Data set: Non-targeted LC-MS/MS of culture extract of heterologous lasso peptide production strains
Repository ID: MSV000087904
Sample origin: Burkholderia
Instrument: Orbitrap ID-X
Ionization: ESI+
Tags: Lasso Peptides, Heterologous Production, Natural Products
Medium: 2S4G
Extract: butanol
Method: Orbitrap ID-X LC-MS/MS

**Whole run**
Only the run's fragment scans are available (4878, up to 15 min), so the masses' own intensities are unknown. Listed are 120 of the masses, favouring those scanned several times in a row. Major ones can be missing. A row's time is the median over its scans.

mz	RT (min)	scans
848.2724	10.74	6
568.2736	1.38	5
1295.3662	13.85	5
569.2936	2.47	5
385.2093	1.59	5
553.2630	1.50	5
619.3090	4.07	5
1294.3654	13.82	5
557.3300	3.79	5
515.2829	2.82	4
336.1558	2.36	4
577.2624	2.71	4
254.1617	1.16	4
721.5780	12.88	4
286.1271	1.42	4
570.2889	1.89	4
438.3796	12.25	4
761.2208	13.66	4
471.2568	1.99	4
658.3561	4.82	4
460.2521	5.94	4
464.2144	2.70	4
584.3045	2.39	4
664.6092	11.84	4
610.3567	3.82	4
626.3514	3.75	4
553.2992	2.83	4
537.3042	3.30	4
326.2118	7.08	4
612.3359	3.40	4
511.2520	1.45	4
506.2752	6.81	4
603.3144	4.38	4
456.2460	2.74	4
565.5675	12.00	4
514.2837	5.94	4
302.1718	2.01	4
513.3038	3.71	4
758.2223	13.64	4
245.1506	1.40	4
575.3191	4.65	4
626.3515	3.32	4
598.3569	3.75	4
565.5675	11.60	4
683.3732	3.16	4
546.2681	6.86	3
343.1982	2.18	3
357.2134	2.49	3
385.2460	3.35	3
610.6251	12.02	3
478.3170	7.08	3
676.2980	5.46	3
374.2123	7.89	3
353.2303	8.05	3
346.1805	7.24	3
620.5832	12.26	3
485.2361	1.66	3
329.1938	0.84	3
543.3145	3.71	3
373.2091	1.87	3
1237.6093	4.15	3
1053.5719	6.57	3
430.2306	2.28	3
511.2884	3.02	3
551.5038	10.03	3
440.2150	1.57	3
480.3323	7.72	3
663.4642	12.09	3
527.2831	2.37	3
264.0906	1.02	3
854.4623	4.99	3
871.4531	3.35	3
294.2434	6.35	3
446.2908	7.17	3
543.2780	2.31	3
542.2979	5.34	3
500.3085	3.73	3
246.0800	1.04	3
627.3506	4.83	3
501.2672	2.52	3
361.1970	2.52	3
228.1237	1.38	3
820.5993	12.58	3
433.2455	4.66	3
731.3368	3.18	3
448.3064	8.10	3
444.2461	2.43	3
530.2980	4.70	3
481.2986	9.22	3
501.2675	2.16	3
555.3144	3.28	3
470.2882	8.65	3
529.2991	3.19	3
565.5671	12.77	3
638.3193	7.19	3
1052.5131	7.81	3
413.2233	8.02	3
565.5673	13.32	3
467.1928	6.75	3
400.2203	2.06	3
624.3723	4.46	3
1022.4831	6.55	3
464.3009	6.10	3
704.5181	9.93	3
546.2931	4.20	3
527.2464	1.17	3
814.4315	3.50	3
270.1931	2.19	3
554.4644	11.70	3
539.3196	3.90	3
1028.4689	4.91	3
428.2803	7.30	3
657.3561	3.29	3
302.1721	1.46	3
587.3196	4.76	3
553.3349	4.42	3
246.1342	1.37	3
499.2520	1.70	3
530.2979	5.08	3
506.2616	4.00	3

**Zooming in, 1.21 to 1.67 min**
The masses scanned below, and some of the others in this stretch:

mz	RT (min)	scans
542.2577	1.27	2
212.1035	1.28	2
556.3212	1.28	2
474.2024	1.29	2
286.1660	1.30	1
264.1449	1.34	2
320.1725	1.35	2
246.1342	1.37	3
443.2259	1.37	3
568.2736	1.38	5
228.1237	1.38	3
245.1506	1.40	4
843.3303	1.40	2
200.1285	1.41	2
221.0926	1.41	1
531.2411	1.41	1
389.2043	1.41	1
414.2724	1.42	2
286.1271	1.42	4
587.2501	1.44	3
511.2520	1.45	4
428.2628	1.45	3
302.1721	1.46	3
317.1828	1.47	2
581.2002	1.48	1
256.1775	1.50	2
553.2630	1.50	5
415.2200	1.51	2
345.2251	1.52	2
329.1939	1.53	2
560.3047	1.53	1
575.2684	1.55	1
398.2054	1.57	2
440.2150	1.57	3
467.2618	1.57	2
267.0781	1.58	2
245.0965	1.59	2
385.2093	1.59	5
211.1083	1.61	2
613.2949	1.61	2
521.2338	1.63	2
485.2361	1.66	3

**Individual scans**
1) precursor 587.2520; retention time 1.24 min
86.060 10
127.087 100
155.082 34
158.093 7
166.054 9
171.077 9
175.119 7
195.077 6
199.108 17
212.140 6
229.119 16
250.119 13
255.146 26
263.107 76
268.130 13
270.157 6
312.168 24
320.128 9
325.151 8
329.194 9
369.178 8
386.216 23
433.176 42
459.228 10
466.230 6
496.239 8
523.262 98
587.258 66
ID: By mass alone: 171.077 C7H11N2O3+, 158.093 C6H12N3O2+, 155.082 C7H11N2O2+, 127.087 C6H11N2O+, 86.060 C4H8NO+.

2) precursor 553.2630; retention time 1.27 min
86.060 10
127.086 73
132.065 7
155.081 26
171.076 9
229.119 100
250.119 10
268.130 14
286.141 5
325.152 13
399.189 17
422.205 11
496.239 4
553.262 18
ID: Tentatively NCC(=O)N1CCCC1C(=O)N1CC(O)CC1C(=O)NCC(=O)N1CCCC1C(=O)N1CC(O)CC1C(=O)O or a related isomer (C24H36N6O9, [M+H]+). (p = 0.55). Class: Carboxylic acids and derivatives.
Fragment ions: 553.262 = precursor; 496.239 = C22H34N5O8+ (loss of C2H3NO); 399.189 = C17H27N4O7+ (loss of C7H10N2O2); 325.152 = C14H21N4O5+; 286.141 = C12H20N3O5+; 250.119 = C12H16N3O3+; 229.119 = C10H17N2O4+; 171.076 = C7H11N2O3+; 155.081 = C7H11N2O2+; 132.065 = C5H10NO3+; 127.086 = C6H11N2O+; 86.060 = C4H8NO+

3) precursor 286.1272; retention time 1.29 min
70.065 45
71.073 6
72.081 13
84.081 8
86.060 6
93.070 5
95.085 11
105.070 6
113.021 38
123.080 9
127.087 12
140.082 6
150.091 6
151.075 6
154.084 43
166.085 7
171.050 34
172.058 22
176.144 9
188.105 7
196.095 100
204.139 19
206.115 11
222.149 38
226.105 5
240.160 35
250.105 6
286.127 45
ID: Best ion formula, uncertain: C11H21NNaO6+. This ion alone may not settle the call. (p = 0.60).
Fragment ions: 286.127 = precursor; 226.105 = C9H17NNaO4+ (loss of C2H4O2); 206.115 = C10H17NNaO2+ (loss of CH4O4); 196.095 = C8H15NNaO3+ (loss of C3H6O3); 172.058 = C5H11NNaO4+ (loss of C6H10O2); 166.085 = C7H13NNaO2+ (loss of C4H8O4); 154.084 = C6H13NNaO2+ (loss of C5H8O4); 151.075 = C9H11O2+; 150.091 = C9H12NO+; 123.080 = C8H11O+; 113.021 = C3H6NaO3+ (loss of C8H15NO3); 105.070 = C8H9+; 95.085 = C7H11+ (loss of C4H10NNaO6); 93.070 = C7H9+; 86.060 = C4H8NO+; 84.081 = C5H10N+; 72.081 = C4H10N+; 70.065 = C4H8N+

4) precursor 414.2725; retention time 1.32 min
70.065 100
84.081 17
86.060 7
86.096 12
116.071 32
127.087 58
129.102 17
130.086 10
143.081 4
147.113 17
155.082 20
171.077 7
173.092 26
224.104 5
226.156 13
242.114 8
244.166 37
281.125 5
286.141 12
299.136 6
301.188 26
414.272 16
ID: Ion C19H36N5O5+, likely [M+H]+ of C19H35N5O5; structure open. (p = 0.98).
Fragment ions: 414.272 = precursor; 301.188 = C13H25N4O4+ (loss of C6H11NO); 299.136 = C12H19N4O5+ (loss of C7H17N); 286.141 = C12H20N3O5+ (loss of C7H16N2); 244.166 = C11H22N3O3+ (loss of C8H14N2O2); 242.114 = C10H16N3O4+ (loss of C9H20N2O); 226.156 = C11H20N3O2+ (loss of C8H16N2O3); 224.104 = C10H14N3O3+ (loss of C9H22N2O2); 173.092 = C7H13N2O3+; 171.077 = C7H11N2O3+; 155.082 = C7H11N2O2+; 147.113 = C6H15N2O2+; 143.081 = C6H11N2O2+; 130.086 = C6H12NO2+; 129.102 = C6H13N2O+; 127.087 = C6H11N2O+; 116.071 = C5H10NO2+; 86.096 = C5H12N+; 86.060 = C4H8NO+; 84.081 = C5H10N+; 70.065 = C4H8N+

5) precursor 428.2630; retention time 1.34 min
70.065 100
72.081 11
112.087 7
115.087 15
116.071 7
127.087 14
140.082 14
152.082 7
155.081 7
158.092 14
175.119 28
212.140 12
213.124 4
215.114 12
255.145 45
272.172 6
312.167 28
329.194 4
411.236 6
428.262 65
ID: Ion C18H34N7O5+, likely [M+H]+ of C18H33N7O5; structure open. (p = 0.96).
Fragment ions: 428.262 = precursor; 411.236 = C18H31N6O5+ (loss of NH3); 329.194 = C13H25N6O4+ (loss of C5H9NO); 312.167 = C13H22N5O4+ (loss of C5H12N2O); 272.172 = C11H22N5O3+ (loss of C7H12N2O2); 255.145 = C11H19N4O3+ (loss of C7H15N3O2); 215.114 = C8H15N4O3+; 213.124 = C10H17N2O3+; 212.140 = C10H18N3O2+; 175.119 = C6H15N4O2+; 158.092 = C6H12N3O2+; 155.081 = C7H11N2O2+; 152.082 = C7H10N3O+; 140.082 = C6H10N3O+; 127.087 = C6H11N2O+; 116.071 = C5H10NO2+; 115.087 = C5H11N2O+; 112.087 = C5H10N3+; 72.081 = C4H10N+; 70.065 = C4H8N+

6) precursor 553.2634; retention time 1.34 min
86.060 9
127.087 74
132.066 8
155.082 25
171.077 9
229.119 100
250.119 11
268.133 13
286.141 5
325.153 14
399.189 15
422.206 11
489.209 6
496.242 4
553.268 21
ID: Tentatively NCC(=O)N1CCCC1C(=O)N1CC(O)CC1C(=O)NCC(=O)N1CCCC1C(=O)N1CC(O)CC1C(=O)O or a related isomer (C24H36N6O9, [M+H]+). (p = 0.55). Class: Carboxylic acids and derivatives.
Fragment ions: 553.268 = precursor; 489.209 = C22H29N6O7+; 268.133 = C17H18NO2+; 250.119 = C12H16N3O3+; 171.077 = C7H11N2O3+; 155.082 = C7H11N2O2+; 132.066 = C5H10NO3+; 127.087 = C6H11N2O+; 86.060 = C4H8NO+

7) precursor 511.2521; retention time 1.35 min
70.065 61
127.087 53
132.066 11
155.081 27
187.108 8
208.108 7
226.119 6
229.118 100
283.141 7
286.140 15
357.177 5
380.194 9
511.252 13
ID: Ion C22H35N6O8+, likely [M+H]+ of C22H34N6O8; structure open. (p = 0.98). Class: Polypeptides.
Possible structures for C22H34N6O8 [M+H]+ (probability): 0.11 CC(NC(=O)C1CCCN1C(=O)CN)C(=O)NCC(=O)N1CCCC1C(=O)N1CC(O)CC1C(=O)O (in silico); 0.89 none of these
Fragment ions: 511.252 = precursor; 380.194 = C17H26N5O5+ (loss of C5H9NO3); 357.177 = C15H25N4O6+ (loss of C7H10N2O2); 286.140 = C12H20N3O5+; 283.141 = C12H19N4O4+; 229.118 = C10H17N2O4+; 226.119 = C10H16N3O3+; 208.108 = C10H14N3O2+; 187.108 = C8H15N2O3+; 155.081 = C7H11N2O2+; 132.066 = C5H10NO3+; 127.087 = C6H11N2O+; 70.065 = C4H8N+

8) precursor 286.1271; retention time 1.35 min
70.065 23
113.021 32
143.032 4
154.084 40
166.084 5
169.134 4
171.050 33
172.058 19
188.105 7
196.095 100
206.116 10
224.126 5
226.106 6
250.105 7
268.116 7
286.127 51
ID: Ion C11H21NNaO6+, likely [M+Na]+ of C11H21NO6; structure open. (p = 0.70). Class: Carboxylic acids and derivatives.
Fragment ions: 286.127 = precursor; 268.116 = C11H19NNaO5+ (loss of H2O); 226.106 = C9H17NNaO4+ (loss of C2H4O2); 224.126 = C10H19NNaO3+ (loss of CH2O3); 206.116 = C10H17NNaO2+ (loss of CH4O4); 196.095 = C8H15NNaO3+ (loss of C3H6O3); 172.058 = C5H11NNaO4+ (loss of C6H10O2); 166.084 = C7H13NNaO2+ (loss of C4H8O4); 154.084 = C6H13NNaO2+ (loss of C5H8O4); 143.032 = C4H8NaO4+ (loss of C7H13NO2); 113.021 = C3H6NaO3+ (loss of C8H15NO3); 70.065 = C4H8N+

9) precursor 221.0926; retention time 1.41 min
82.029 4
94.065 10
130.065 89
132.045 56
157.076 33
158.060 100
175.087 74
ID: Tentatively Oxindolylalanine, NC(CC1C(=O)Nc2ccccc21)C(=O)O (C11H12N2O3, [M+H]+). (p = 0.54). Class: Indoles and derivatives.
Possible structures for C11H12N2O3 [M+H]+ (probability): 0.54 Oxindolylalanine, NC(CC1C(=O)Nc2ccccc21)C(=O)O; 0.04 O=C(O)C1CC2c3ccccc3NOC2N1; 0.04 2-(3-amino-2-oxo-3,4-dihydro-1H-quinolin-4-yl)acetic acid, NC1C(=O)Nc2ccccc2C1CC(=O)O; 0.03 O=C(O)C1CC2(O)c3ccccc3NC2N1; 0.35 none of these
Fragment ions: 175.087 = C10H11N2O+ (loss of CH2O2); 158.060 = C10H8NO+ (loss of CH5NO2); 157.076 = C10H9N2+ (loss of CH2O2 + H2O); 132.045 = C8H6NO+ (loss of C3H7NO2); 130.065 = C9H8N+ (loss of C2H5NO3); 94.065 = C6H8N+ (loss of C5H5NO3); 82.029 = C4H4NO+ (loss of C7H9NO2)

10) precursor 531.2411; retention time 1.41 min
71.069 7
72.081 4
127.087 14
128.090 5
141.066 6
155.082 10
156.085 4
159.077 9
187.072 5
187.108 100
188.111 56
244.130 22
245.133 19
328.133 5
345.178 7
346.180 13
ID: Ion C21H35N6O10+, likely [M+H]+ of C21H34N6O10; structure open. (p = 0.91). Class: Polypeptides. This scan alone may not settle the call.
Fragment ions: 345.178 = C14H25N4O6+ (loss of C7H10N2O4); 244.130 = C10H18N3O4+; 187.108 = C8H15N2O3+; 187.072 = C7H11N2O4+; 159.077 = C6H11N2O3+; 155.082 = C7H11N2O2+; 141.066 = C6H9N2O2+; 127.087 = C6H11N2O+; 72.081 = C4H10N+

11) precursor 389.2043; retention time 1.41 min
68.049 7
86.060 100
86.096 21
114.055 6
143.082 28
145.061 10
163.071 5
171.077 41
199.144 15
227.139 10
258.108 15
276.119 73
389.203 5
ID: Best ion formula, uncertain: C16H29N4O7+. (p = 0.51).
Fragment ions: 389.203 = precursor; 276.119 = C10H18N3O6+ (loss of C6H11NO); 258.108 = C10H16N3O5+ (loss of C6H13NO2); 227.139 = C11H19N2O3+ (loss of C5H10N2O4); 199.144 = C10H19N2O2+ (loss of C6H10N2O5); 171.077 = C7H11N2O3+; 163.071 = C5H11N2O4+; 145.061 = C5H9N2O3+; 143.082 = C6H11N2O2+; 114.055 = C5H8NO2+; 86.096 = C5H12N+; 86.060 = C4H8NO+; 68.049 = C4H6N+

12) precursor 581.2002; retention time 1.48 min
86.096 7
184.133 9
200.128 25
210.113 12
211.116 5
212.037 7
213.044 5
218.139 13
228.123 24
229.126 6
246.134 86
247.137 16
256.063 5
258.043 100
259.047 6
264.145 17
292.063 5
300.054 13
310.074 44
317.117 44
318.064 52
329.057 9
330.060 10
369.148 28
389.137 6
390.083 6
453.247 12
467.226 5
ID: By mass alone: 86.096 C5H12N+. Ranked ion formulas (unconfirmed): C27H37N2O8S2+, score 0.12.

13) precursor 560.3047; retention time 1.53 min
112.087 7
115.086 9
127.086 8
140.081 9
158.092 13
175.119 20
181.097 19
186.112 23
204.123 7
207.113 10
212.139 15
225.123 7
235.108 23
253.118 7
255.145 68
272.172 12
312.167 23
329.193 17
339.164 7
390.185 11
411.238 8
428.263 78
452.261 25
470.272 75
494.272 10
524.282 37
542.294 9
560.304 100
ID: Neutral losses: H2O to 542.294, 2 H2O to 524.282, C5H8O4 to 428.263. By mass alone: 158.092 C6H12N3O2+, 140.081 C6H10N3O+, 115.086 C5H11N2O+, 112.087 C5H10N3+.

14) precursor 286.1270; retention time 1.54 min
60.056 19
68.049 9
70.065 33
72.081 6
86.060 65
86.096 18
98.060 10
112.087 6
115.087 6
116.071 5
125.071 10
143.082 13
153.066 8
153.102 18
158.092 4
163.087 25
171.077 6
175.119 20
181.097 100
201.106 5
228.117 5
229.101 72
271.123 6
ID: Composition C11H21NNaO6+; not identified further. This scan alone may not settle the call. Some main peaks are unassigned, so the spectrum may be mixed.

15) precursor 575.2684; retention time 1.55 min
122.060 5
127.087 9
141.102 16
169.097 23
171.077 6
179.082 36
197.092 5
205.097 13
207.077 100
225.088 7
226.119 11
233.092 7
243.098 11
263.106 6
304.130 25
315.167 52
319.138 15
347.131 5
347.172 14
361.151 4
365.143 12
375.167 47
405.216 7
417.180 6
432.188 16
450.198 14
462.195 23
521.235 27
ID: Neutral losses: 3 H2O to 521.235. By mass alone: 171.077 C7H11N2O3+, 169.097 C8H13N2O2+, 141.102 C7H13N2O+, 127.087 C6H11N2O+, 122.060 C7H8NO+.

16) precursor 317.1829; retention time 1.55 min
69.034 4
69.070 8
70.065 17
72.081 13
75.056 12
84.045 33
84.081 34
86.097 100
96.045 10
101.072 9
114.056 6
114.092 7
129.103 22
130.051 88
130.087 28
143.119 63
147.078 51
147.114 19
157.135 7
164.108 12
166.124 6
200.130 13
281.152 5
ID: Ion C13H25N4O5+, likely [M+H]+ of C13H24N4O5; structure open. This scan alone may not settle the call. (p = 0.91).
Fragment ions: 147.114 = C6H15N2O2+ (loss of C7H10N2O3); 143.119 = C7H15N2O+ (loss of C6H10N2O4); 130.087 = C6H12NO2+ (loss of C7H13N3O3); 130.051 = C5H8NO3+ (loss of C8H17N3O2); 129.103 = C6H13N2O+ (loss of C7H12N2O4); 114.092 = C6H12NO+; 114.056 = C5H8NO2+; 101.072 = C4H9N2O+; 96.045 = C5H6NO+; 86.097 = C5H12N+; 84.081 = C5H10N+; 84.045 = C4H6NO+; 75.056 = C2H7N2O+; 72.081 = C4H10N+; 70.065 = C4H8N+; 69.070 = C5H9+; 69.034 = C4H5O+

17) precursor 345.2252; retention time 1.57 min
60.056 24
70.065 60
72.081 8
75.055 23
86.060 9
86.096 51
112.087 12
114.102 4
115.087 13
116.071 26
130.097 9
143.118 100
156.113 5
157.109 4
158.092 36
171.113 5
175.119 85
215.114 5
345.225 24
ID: Tentatively Gly-Ile-Arg, CCC(C)C(NC(=O)CN)C(=O)NC(CCCN=C(N)N)C(=O)O or a related isomer (C14H28N6O4, [M+H]+). (p = 0.52). Class: Polypeptides.
Fragment ions: 345.225 = precursor; 215.114 = C8H15N4O3+ (loss of C6H14N2O); 175.119 = C6H15N4O2+ (loss of C8H14N2O2); 171.113 = C8H15N2O2+ (loss of C6H14N4O2); 158.092 = C6H12N3O2+ (loss of C8H17N3O2); 157.109 = C6H13N4O+ (loss of C8H16N2O3); 156.113 = C7H14N3O+ (loss of C7H15N3O3); 143.118 = C7H15N2O+; 130.097 = C5H12N3O+; 116.071 = C5H10NO2+; 115.087 = C5H11N2O+; 114.102 = C5H12N3+; 112.087 = C5H10N3+; 86.096 = C5H12N+; 86.060 = C4H8NO+; 75.055 = C2H7N2O+; 72.081 = C4H10N+; 70.065 = C4H8N+

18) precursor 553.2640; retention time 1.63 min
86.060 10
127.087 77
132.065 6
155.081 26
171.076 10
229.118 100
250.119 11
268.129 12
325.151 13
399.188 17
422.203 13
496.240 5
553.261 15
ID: Tentatively NCC(=O)N1CCCC1C(=O)N1CC(O)CC1C(=O)NCC(=O)N1CCCC1C(=O)N1CC(O)CC1C(=O)O or a related isomer (C24H36N6O9, [M+H]+). (p = 0.55).
Fragment ions: 553.261 = precursor; 496.240 = C22H34N5O8+ (loss of C2H3NO); 422.203 = C19H28N5O6+ (loss of C5H9NO3); 399.188 = C17H27N4O7+ (loss of C7H10N2O2); 268.129 = C12H18N3O4+; 250.119 = C12H16N3O3+; 229.118 = C10H17N2O4+; 171.076 = C7H11N2O3+; 155.081 = C7H11N2O2+; 132.065 = C5H10NO3+; 127.087 = C6H11N2O+; 86.060 = C4H8NO+

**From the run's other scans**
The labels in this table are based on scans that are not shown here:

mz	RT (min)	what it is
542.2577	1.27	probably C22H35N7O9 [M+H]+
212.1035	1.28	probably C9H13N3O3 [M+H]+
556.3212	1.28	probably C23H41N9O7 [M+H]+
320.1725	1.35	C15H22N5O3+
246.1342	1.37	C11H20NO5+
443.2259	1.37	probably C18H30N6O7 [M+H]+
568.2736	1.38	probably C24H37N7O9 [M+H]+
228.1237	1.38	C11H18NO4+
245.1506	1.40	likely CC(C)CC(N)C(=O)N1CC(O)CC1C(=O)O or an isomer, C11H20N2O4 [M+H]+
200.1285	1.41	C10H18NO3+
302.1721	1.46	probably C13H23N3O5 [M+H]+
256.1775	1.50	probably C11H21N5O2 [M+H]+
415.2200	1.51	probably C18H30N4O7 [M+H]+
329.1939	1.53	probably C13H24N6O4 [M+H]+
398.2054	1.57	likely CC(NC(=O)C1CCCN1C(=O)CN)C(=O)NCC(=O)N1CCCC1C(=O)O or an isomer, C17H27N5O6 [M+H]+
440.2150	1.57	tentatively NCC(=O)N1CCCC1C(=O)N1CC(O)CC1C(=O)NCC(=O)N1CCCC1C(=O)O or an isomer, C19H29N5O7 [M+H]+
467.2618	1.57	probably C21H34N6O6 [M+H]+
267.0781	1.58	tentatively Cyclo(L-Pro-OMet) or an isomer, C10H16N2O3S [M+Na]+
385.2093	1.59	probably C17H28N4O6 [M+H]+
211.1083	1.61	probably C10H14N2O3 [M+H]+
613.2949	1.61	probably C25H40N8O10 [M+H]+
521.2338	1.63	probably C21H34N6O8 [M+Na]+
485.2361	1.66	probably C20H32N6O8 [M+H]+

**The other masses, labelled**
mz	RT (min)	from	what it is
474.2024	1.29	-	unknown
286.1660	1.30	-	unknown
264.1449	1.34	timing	probably [M+H]+ of the molecule that gives 286.1271 (C11H21NO6)
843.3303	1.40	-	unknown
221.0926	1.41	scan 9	tentatively Oxindolylalanine, C11H12N2O3 [M+H]+
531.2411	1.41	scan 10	probably C21H34N6O10 [M+H]+
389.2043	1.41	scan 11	tentatively C16H29N4O7+
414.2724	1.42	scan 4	probably C19H35N5O5 [M+H]+
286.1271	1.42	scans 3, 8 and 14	probably C11H21NO6 [M+Na]+
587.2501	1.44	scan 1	unknown
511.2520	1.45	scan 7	probably C22H34N6O8 [M+H]+
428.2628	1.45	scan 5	probably C18H33N7O5 [M+H]+
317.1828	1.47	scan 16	probably C13H24N4O5 [M+H]+
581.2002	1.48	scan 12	unknown
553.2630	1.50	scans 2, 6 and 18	tentatively NCC(=O)N1CCCC1C(=O)N1CC(O)CC1C(=O)NCC(=O)N1CCCC1C(=O)N1CC(O)CC1C(=O)O or an isomer, C24H36N6O9 [M+H]+
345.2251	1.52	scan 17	tentatively Gly-Ile-Arg or an isomer, C14H28N6O4 [M+H]+
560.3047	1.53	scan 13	unknown
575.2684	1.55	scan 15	unknown
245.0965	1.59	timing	probably [M+H]+ of the molecule that gives 267.0781 (tentatively Cyclo(L-Pro-OMet) or an isomer)

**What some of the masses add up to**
- At 1.42 min, 2 masses probably come from one molecule, C11H21NO6: 286.1271 [M+Na]+ and 264.1449 [M+H]+.
- At 1.58 min, 2 masses probably come from one molecule, tentatively Cyclo(L-Pro-OMet) or an isomer (C10H16N2O3S): 267.0781 [M+Na]+ and 245.0965 [M+H]+.